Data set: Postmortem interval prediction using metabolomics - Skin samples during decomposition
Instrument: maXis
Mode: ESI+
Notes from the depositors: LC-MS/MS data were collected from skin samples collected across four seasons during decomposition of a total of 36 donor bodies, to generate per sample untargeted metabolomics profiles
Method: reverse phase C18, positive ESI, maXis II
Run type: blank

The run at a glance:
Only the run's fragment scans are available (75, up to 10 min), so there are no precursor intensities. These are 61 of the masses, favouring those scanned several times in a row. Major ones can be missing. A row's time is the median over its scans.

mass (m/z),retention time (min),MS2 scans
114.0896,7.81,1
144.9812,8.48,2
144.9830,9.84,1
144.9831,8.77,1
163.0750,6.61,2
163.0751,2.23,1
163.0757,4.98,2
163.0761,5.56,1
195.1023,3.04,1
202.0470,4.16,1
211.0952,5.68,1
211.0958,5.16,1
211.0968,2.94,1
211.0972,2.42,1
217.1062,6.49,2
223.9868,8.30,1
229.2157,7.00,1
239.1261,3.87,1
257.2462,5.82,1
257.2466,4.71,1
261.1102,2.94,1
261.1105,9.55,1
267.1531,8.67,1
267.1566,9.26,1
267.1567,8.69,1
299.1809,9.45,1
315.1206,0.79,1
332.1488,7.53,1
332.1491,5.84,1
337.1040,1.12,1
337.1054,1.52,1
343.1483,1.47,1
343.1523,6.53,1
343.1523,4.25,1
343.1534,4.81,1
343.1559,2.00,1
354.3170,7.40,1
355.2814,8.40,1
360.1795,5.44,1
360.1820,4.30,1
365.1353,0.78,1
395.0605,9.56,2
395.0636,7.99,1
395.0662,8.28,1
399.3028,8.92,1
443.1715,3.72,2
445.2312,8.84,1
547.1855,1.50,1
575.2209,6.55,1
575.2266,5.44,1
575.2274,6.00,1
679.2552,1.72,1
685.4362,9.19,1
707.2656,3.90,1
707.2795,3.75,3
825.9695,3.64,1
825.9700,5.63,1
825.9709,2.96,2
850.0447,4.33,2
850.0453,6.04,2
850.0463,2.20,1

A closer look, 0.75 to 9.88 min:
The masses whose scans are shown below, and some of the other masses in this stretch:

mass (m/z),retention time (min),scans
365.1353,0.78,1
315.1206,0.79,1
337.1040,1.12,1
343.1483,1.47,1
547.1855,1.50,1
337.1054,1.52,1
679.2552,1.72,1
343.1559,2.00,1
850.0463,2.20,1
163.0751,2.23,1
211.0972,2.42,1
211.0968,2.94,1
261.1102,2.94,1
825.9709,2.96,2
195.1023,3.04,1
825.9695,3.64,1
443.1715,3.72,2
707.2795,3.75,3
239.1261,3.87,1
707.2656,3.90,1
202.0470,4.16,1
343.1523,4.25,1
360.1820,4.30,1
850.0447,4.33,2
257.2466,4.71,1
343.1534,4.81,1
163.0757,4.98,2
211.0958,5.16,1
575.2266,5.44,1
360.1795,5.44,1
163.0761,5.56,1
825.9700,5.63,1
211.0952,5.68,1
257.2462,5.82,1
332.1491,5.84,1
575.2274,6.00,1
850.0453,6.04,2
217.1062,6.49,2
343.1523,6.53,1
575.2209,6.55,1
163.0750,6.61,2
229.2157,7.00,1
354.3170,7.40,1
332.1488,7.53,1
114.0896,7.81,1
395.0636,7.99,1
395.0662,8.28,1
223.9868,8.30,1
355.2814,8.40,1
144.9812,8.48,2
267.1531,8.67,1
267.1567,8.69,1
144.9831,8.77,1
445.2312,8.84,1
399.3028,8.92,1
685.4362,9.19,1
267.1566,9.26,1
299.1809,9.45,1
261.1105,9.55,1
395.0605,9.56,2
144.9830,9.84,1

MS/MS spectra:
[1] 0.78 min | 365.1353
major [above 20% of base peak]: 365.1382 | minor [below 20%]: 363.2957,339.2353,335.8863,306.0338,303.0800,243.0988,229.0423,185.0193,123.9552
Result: The ion is C20H22NaO5+. This ion alone may not settle the call.

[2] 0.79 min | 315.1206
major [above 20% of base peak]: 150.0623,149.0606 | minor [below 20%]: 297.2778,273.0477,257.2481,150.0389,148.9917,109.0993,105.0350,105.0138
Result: [M+H]+ of C18H18O5, probably Diethylene glycol dibenzoate, O=C(OCCOCCOC(=O)c1ccccc1)c1ccccc1. A better scan would help confirm this. (p = 0.87).
Candidates for C18H18O5 [M+H]+, with the chance of each:
  Diethylene glycol dibenzoate, O=C(OCCOCCOC(=O)c1ccccc1)c1ccccc1 (87%)
  other (13%)
Annotated peaks:
  m/z 105.0350 C7H5O+ benzoyl
  m/z 149.0606 C9H9O2+

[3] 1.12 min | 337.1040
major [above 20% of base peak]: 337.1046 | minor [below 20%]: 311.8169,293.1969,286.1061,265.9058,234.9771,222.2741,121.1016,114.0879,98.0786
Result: Ion formula probably C18H18NaO5+. A better scan would help confirm this.

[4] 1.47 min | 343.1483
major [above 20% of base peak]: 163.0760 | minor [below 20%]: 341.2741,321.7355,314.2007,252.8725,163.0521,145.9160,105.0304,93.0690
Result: Ranked ion formulas (unconfirmed): C15H23N2O7+, score 0.14. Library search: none.

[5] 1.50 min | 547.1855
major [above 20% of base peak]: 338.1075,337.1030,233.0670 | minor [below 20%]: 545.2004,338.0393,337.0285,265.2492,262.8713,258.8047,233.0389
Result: Ranked ion formulas (unconfirmed): C25H31N4O8S+, score 0.10. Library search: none.

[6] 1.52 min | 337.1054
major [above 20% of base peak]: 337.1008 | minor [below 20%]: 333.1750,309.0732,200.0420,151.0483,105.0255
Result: The ion is C18H18NaO5+. This ion alone may not settle the call.

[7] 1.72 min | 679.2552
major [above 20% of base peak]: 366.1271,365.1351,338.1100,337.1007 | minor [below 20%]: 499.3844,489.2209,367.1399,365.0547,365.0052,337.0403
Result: Ranked ion formulas (unconfirmed): C33H43O15+, score 0.30. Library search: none.

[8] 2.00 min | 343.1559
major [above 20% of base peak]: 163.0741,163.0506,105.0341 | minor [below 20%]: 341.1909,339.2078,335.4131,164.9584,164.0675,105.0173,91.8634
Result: [M+H]+ of C20H22O5, probably Di(propylene glycol) dibenzoate, CC(COCC(C)OC(=O)c1ccccc1)OC(=O)c1ccccc1. A better scan would help confirm this. (p = 0.72).
Candidates for C20H22O5 [M+H]+, with the chance of each:
  Di(propylene glycol) dibenzoate, CC(COCC(C)OC(=O)c1ccccc1)OC(=O)c1ccccc1 (72%)
  2-(2-benzoyloxypropoxy)propyl benzoate, CC(COC(=O)c1ccccc1)OCC(C)OC(=O)c1ccccc1 (12%)
  2-(1-benzoyloxypropan-2-yloxy)propyl benzoate, CC(COC(=O)c1ccccc1)OC(C)COC(=O)c1ccccc1 (3%)
  other (13%)
Annotated peaks:
  m/z 105.0173 C3H5O4+
  m/z 105.0341 C7H5O+ benzoyl
  m/z 163.0741 C10H11O2+

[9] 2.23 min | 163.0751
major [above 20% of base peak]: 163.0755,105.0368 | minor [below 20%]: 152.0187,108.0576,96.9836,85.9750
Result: Ion formula probably C10H11O2+.

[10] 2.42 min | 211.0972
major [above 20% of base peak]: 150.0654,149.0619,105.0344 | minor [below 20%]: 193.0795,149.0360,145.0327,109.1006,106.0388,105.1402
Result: The ion is C11H15O4+. A better scan would help confirm this. Some main peaks are unassigned, so the spectrum may be mixed.

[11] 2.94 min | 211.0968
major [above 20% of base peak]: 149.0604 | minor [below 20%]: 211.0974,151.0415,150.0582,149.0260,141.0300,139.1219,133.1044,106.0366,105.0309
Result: [M+H]+ of C11H14O4, probably 2-(2-Hydroxyethoxy)ethyl benzoate, O=C(OCCOCCO)c1ccccc1. (p = 0.74). Likely class: Benzene and substituted derivatives. A better scan would help confirm this.
Candidates for C11H14O4 [M+H]+, with the chance of each:
  2-(2-Hydroxyethoxy)ethyl benzoate, O=C(OCCOCCO)c1ccccc1 (74%)
  other (26%)
Annotated peaks:
  m/z 149.0604 C9H9O2+ loss of C2H6O2
  m/z 211.0974 precursor

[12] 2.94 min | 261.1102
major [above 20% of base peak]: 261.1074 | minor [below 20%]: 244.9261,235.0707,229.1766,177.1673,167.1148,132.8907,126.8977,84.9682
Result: Ion formula probably C13H18NaO4+. This ion alone may not settle the call.

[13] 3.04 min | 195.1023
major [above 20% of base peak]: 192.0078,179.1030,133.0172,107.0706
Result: Ion formula probably C11H15O3+. A better scan would help confirm this.

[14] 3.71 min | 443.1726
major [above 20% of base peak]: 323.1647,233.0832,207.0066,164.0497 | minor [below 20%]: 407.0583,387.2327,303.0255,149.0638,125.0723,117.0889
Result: Ranked ion formulas (unconfirmed): C22H27N4O4S+, score 0.16. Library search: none.

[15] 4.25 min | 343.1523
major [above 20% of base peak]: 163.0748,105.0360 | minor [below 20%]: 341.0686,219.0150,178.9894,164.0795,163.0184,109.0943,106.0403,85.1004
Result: [M+H]+ of C20H22O5, probably Di(propylene glycol) dibenzoate, CC(COCC(C)OC(=O)c1ccccc1)OC(=O)c1ccccc1. A better scan would help confirm this. (p = 0.74).
Candidates for C20H22O5 [M+H]+, with the chance of each:
  Di(propylene glycol) dibenzoate, CC(COCC(C)OC(=O)c1ccccc1)OC(=O)c1ccccc1 (74%)
  2-(2-benzoyloxypropoxy)propyl benzoate, CC(COC(=O)c1ccccc1)OCC(C)OC(=O)c1ccccc1 (4%)
  other (22%)
Annotated peaks:
  m/z 163.0748 C10H11O2+

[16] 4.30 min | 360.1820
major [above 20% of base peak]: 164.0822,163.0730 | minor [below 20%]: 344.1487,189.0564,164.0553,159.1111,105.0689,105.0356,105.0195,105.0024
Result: The ion is C20H26NO5+. A better scan would help confirm this. Some main peaks are unassigned, so the spectrum may be mixed.

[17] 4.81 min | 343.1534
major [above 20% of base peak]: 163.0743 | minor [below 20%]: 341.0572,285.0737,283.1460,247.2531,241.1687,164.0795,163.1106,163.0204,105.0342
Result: [M+H]+ of C20H22O5, probably Di(propylene glycol) dibenzoate, CC(COCC(C)OC(=O)c1ccccc1)OC(=O)c1ccccc1. A better scan would help confirm this. (p = 0.72).
Candidates for C20H22O5 [M+H]+, with the chance of each:
  Di(propylene glycol) dibenzoate, CC(COCC(C)OC(=O)c1ccccc1)OC(=O)c1ccccc1 (72%)
  2-(2-benzoyloxypropoxy)propyl benzoate, CC(COC(=O)c1ccccc1)OCC(C)OC(=O)c1ccccc1 (6%)
  3-(3-benzoyloxypropoxy)propyl benzoate, O=C(OCCCOCCCOC(=O)c1ccccc1)c1ccccc1 (6%)
  other (16%)
Annotated peaks:
  m/z 105.0342 C7H5O+ benzoyl
  m/z 163.0743 C10H11O2+

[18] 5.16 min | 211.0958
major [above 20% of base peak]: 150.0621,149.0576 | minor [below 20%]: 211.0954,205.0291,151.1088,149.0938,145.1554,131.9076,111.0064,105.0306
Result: The ion is C11H15O4+. A better scan would help confirm this. Some main peaks are unassigned, so the spectrum may be mixed.

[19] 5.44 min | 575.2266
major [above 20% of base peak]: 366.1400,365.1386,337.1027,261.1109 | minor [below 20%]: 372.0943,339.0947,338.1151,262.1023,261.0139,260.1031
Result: Likely formula C31H36O9 ([M+Na]+, ion C31H36NaO9+). (p = 0.74).
Annotated peaks:
  m/z 337.1027 C18H18NaO5+

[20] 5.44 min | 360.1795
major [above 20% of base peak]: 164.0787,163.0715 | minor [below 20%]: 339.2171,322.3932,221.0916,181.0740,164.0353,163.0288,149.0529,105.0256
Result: The ion is C20H26NO5+. A better scan would help confirm this. Some main peaks are unassigned, so the spectrum may be mixed.

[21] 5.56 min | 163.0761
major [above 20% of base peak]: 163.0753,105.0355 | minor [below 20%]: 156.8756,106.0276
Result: The ion is C10H11O2+. A better scan would help confirm this.

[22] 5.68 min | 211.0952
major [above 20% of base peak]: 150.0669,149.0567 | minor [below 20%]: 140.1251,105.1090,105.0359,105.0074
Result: The ion is C11H15O4+. A better scan would help confirm this. Some main peaks are unassigned, so the spectrum may be mixed.

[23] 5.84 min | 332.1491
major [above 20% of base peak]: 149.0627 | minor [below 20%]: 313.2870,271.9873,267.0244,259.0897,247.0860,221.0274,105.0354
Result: The ion is C18H22NO5+. A better scan would help confirm this. Some main peaks are unassigned, so the spectrum may be mixed.

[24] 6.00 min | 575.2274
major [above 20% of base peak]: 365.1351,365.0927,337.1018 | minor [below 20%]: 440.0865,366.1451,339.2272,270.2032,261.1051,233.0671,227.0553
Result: Ion formula probably C31H36NaO9+. A better scan would help confirm this. (p = 0.71).
Annotated peaks:
  m/z 227.0553 C10H11O6+
  m/z 233.0671 C9H13O7+
  m/z 337.1018 C18H18NaO5+

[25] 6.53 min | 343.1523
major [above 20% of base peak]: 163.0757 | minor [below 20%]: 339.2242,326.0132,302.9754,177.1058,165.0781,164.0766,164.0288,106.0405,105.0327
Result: [M+H]+ of C20H22O5; best candidate, uncertain: Di(propylene glycol) dibenzoate, CC(COCC(C)OC(=O)c1ccccc1)OC(=O)c1ccccc1. A better scan would help confirm this. (p = 0.53).
Candidates for C20H22O5 [M+H]+, with the chance of each:
  Di(propylene glycol) dibenzoate, CC(COCC(C)OC(=O)c1ccccc1)OC(=O)c1ccccc1 (53%)
  2-(2-benzoyloxypropoxy)propyl benzoate, CC(COC(=O)c1ccccc1)OCC(C)OC(=O)c1ccccc1 (7%)
  3-(3-benzoyloxypropoxy)propyl benzoate, O=C(OCCCOCCCOC(=O)c1ccccc1)c1ccccc1 (6%)
  other (34%)
Annotated peaks:
  m/z 105.0327 C7H5O+
  m/z 163.0757 C10H11O2+

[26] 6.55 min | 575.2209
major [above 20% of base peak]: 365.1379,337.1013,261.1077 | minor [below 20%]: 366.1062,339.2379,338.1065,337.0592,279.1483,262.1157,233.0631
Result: Likely formula C31H36O9 ([M+Na]+, ion C31H36NaO9+). A better scan would help confirm this. (p = 0.72).
Annotated peaks:
  m/z 233.0631 C7H14NaO7+
  m/z 261.1077 C13H18NaO4+
  m/z 337.0592 C15H13O9+
  m/z 337.1013 C18H18NaO5+

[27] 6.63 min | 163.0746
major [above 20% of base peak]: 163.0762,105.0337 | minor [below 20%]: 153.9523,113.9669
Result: Likely formula C10H10O2 ([M+H]+, ion C10H11O2+).

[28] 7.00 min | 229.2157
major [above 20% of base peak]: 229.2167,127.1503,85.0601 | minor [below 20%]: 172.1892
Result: Ion formula probably C14H29O2+.

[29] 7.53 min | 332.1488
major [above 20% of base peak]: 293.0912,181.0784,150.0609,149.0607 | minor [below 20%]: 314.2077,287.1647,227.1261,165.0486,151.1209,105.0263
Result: Ion formula probably C18H22NO5+. A better scan would help confirm this. Some main peaks are unassigned, so the spectrum may be mixed.

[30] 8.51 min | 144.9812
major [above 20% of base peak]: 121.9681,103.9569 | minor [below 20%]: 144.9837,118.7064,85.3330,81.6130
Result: Ion formula probably C5H2N2NaS+. A better scan would help confirm this. Some main peaks are unassigned, so the spectrum may be mixed.

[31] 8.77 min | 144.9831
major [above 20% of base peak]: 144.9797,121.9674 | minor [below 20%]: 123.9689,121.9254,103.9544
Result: The ion is C5H2N2NaS+. A better scan would help confirm this. Some main peaks are unassigned, so the spectrum may be mixed.

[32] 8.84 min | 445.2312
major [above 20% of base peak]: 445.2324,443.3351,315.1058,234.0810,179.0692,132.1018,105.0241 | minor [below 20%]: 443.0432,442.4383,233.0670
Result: Ion formula probably C20H39NaO7P+. This ion alone may not settle the call.

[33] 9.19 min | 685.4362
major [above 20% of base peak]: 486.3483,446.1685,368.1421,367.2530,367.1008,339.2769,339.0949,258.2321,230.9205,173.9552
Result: Ion formula probably C42H63NaO4P+. This ion alone may not settle the call.

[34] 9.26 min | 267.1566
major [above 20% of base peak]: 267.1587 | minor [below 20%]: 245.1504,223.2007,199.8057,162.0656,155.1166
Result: Ion formula probably C15H23O4+. A better scan would help confirm this.

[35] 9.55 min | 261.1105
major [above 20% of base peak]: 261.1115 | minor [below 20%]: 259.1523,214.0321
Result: Ion formula probably C13H18NaO4+. This ion alone may not settle the call.

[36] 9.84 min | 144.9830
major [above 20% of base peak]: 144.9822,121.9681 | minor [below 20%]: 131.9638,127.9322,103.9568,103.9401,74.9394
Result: Ion formula probably C5H2N2NaS+. A better scan would help confirm this. Some main peaks are unassigned, so the spectrum may be mixed.

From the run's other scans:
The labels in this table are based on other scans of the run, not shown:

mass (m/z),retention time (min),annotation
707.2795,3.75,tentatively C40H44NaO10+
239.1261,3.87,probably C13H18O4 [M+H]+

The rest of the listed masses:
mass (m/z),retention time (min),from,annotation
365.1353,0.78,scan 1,probably C20H22NaO5+
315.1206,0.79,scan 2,"likely Diethylene glycol dibenzoate, C18H18O5 [M+H]+, usually a lab contaminant"
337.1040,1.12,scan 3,tentatively C18H18NaO5+
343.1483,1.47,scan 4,no label
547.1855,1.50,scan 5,no label
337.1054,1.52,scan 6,probably C18H18NaO5+
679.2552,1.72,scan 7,no label
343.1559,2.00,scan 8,"likely Di(propylene glycol) dibenzoate, C20H22O5 [M+H]+, usually a lab contaminant"
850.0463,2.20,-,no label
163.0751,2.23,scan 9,tentatively C10H11O2+
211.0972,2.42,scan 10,probably C11H15O4+ (the spectrum may be mixed)
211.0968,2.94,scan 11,"likely 2-(2-Hydroxyethoxy)ethyl benzoate, C11H14O4 [M+H]+, usually a lab contaminant"
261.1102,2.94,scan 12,tentatively C13H18NaO4+
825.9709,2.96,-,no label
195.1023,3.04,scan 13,tentatively C11H15O3+
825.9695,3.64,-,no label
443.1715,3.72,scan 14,no label
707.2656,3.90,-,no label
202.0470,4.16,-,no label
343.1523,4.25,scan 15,"likely Di(propylene glycol) dibenzoate, C20H22O5 [M+H]+, usually a lab contaminant"
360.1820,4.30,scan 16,probably C20H26NO5+ (the spectrum may be mixed)
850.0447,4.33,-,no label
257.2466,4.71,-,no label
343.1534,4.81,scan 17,"likely Di(propylene glycol) dibenzoate, C20H22O5 [M+H]+, usually a lab contaminant"
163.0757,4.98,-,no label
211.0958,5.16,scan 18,probably C11H15O4+ (the spectrum may be mixed)
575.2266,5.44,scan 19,probably C31H36O9 [M+Na]+
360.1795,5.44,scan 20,probably C20H26NO5+ (the spectrum may be mixed)
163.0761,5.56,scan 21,probably C10H11O2+
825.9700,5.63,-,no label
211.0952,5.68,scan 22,probably C11H15O4+ (the spectrum may be mixed)
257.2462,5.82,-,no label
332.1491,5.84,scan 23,probably C18H22NO5+ (the spectrum may be mixed)
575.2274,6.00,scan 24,tentatively C31H36NaO9+
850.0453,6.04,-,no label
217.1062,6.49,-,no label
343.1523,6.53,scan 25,"tentatively Di(propylene glycol) dibenzoate, C20H22O5 [M+H]+, usually a lab contaminant"
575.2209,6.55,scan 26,probably C31H36O9 [M+Na]+
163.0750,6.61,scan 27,probably C10H10O2 [M+H]+
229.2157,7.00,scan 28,tentatively C14H29O2+
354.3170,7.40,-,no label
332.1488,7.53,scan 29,tentatively C18H22NO5+ (the spectrum may be mixed)
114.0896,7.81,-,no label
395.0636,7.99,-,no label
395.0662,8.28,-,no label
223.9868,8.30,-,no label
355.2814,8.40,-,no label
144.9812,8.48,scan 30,tentatively C5H2N2NaS+ (the spectrum may be mixed)
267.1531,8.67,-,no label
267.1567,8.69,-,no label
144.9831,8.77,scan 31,probably C5H2N2NaS+ (the spectrum may be mixed)
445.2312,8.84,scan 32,tentatively C20H39NaO7P+
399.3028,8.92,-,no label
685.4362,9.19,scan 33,tentatively C42H63NaO4P+
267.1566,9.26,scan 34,tentatively C15H23O4+
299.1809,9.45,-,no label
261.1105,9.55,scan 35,tentatively C13H18NaO4+
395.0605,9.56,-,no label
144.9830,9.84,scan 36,tentatively C5H2N2NaS+ (the spectrum may be mixed)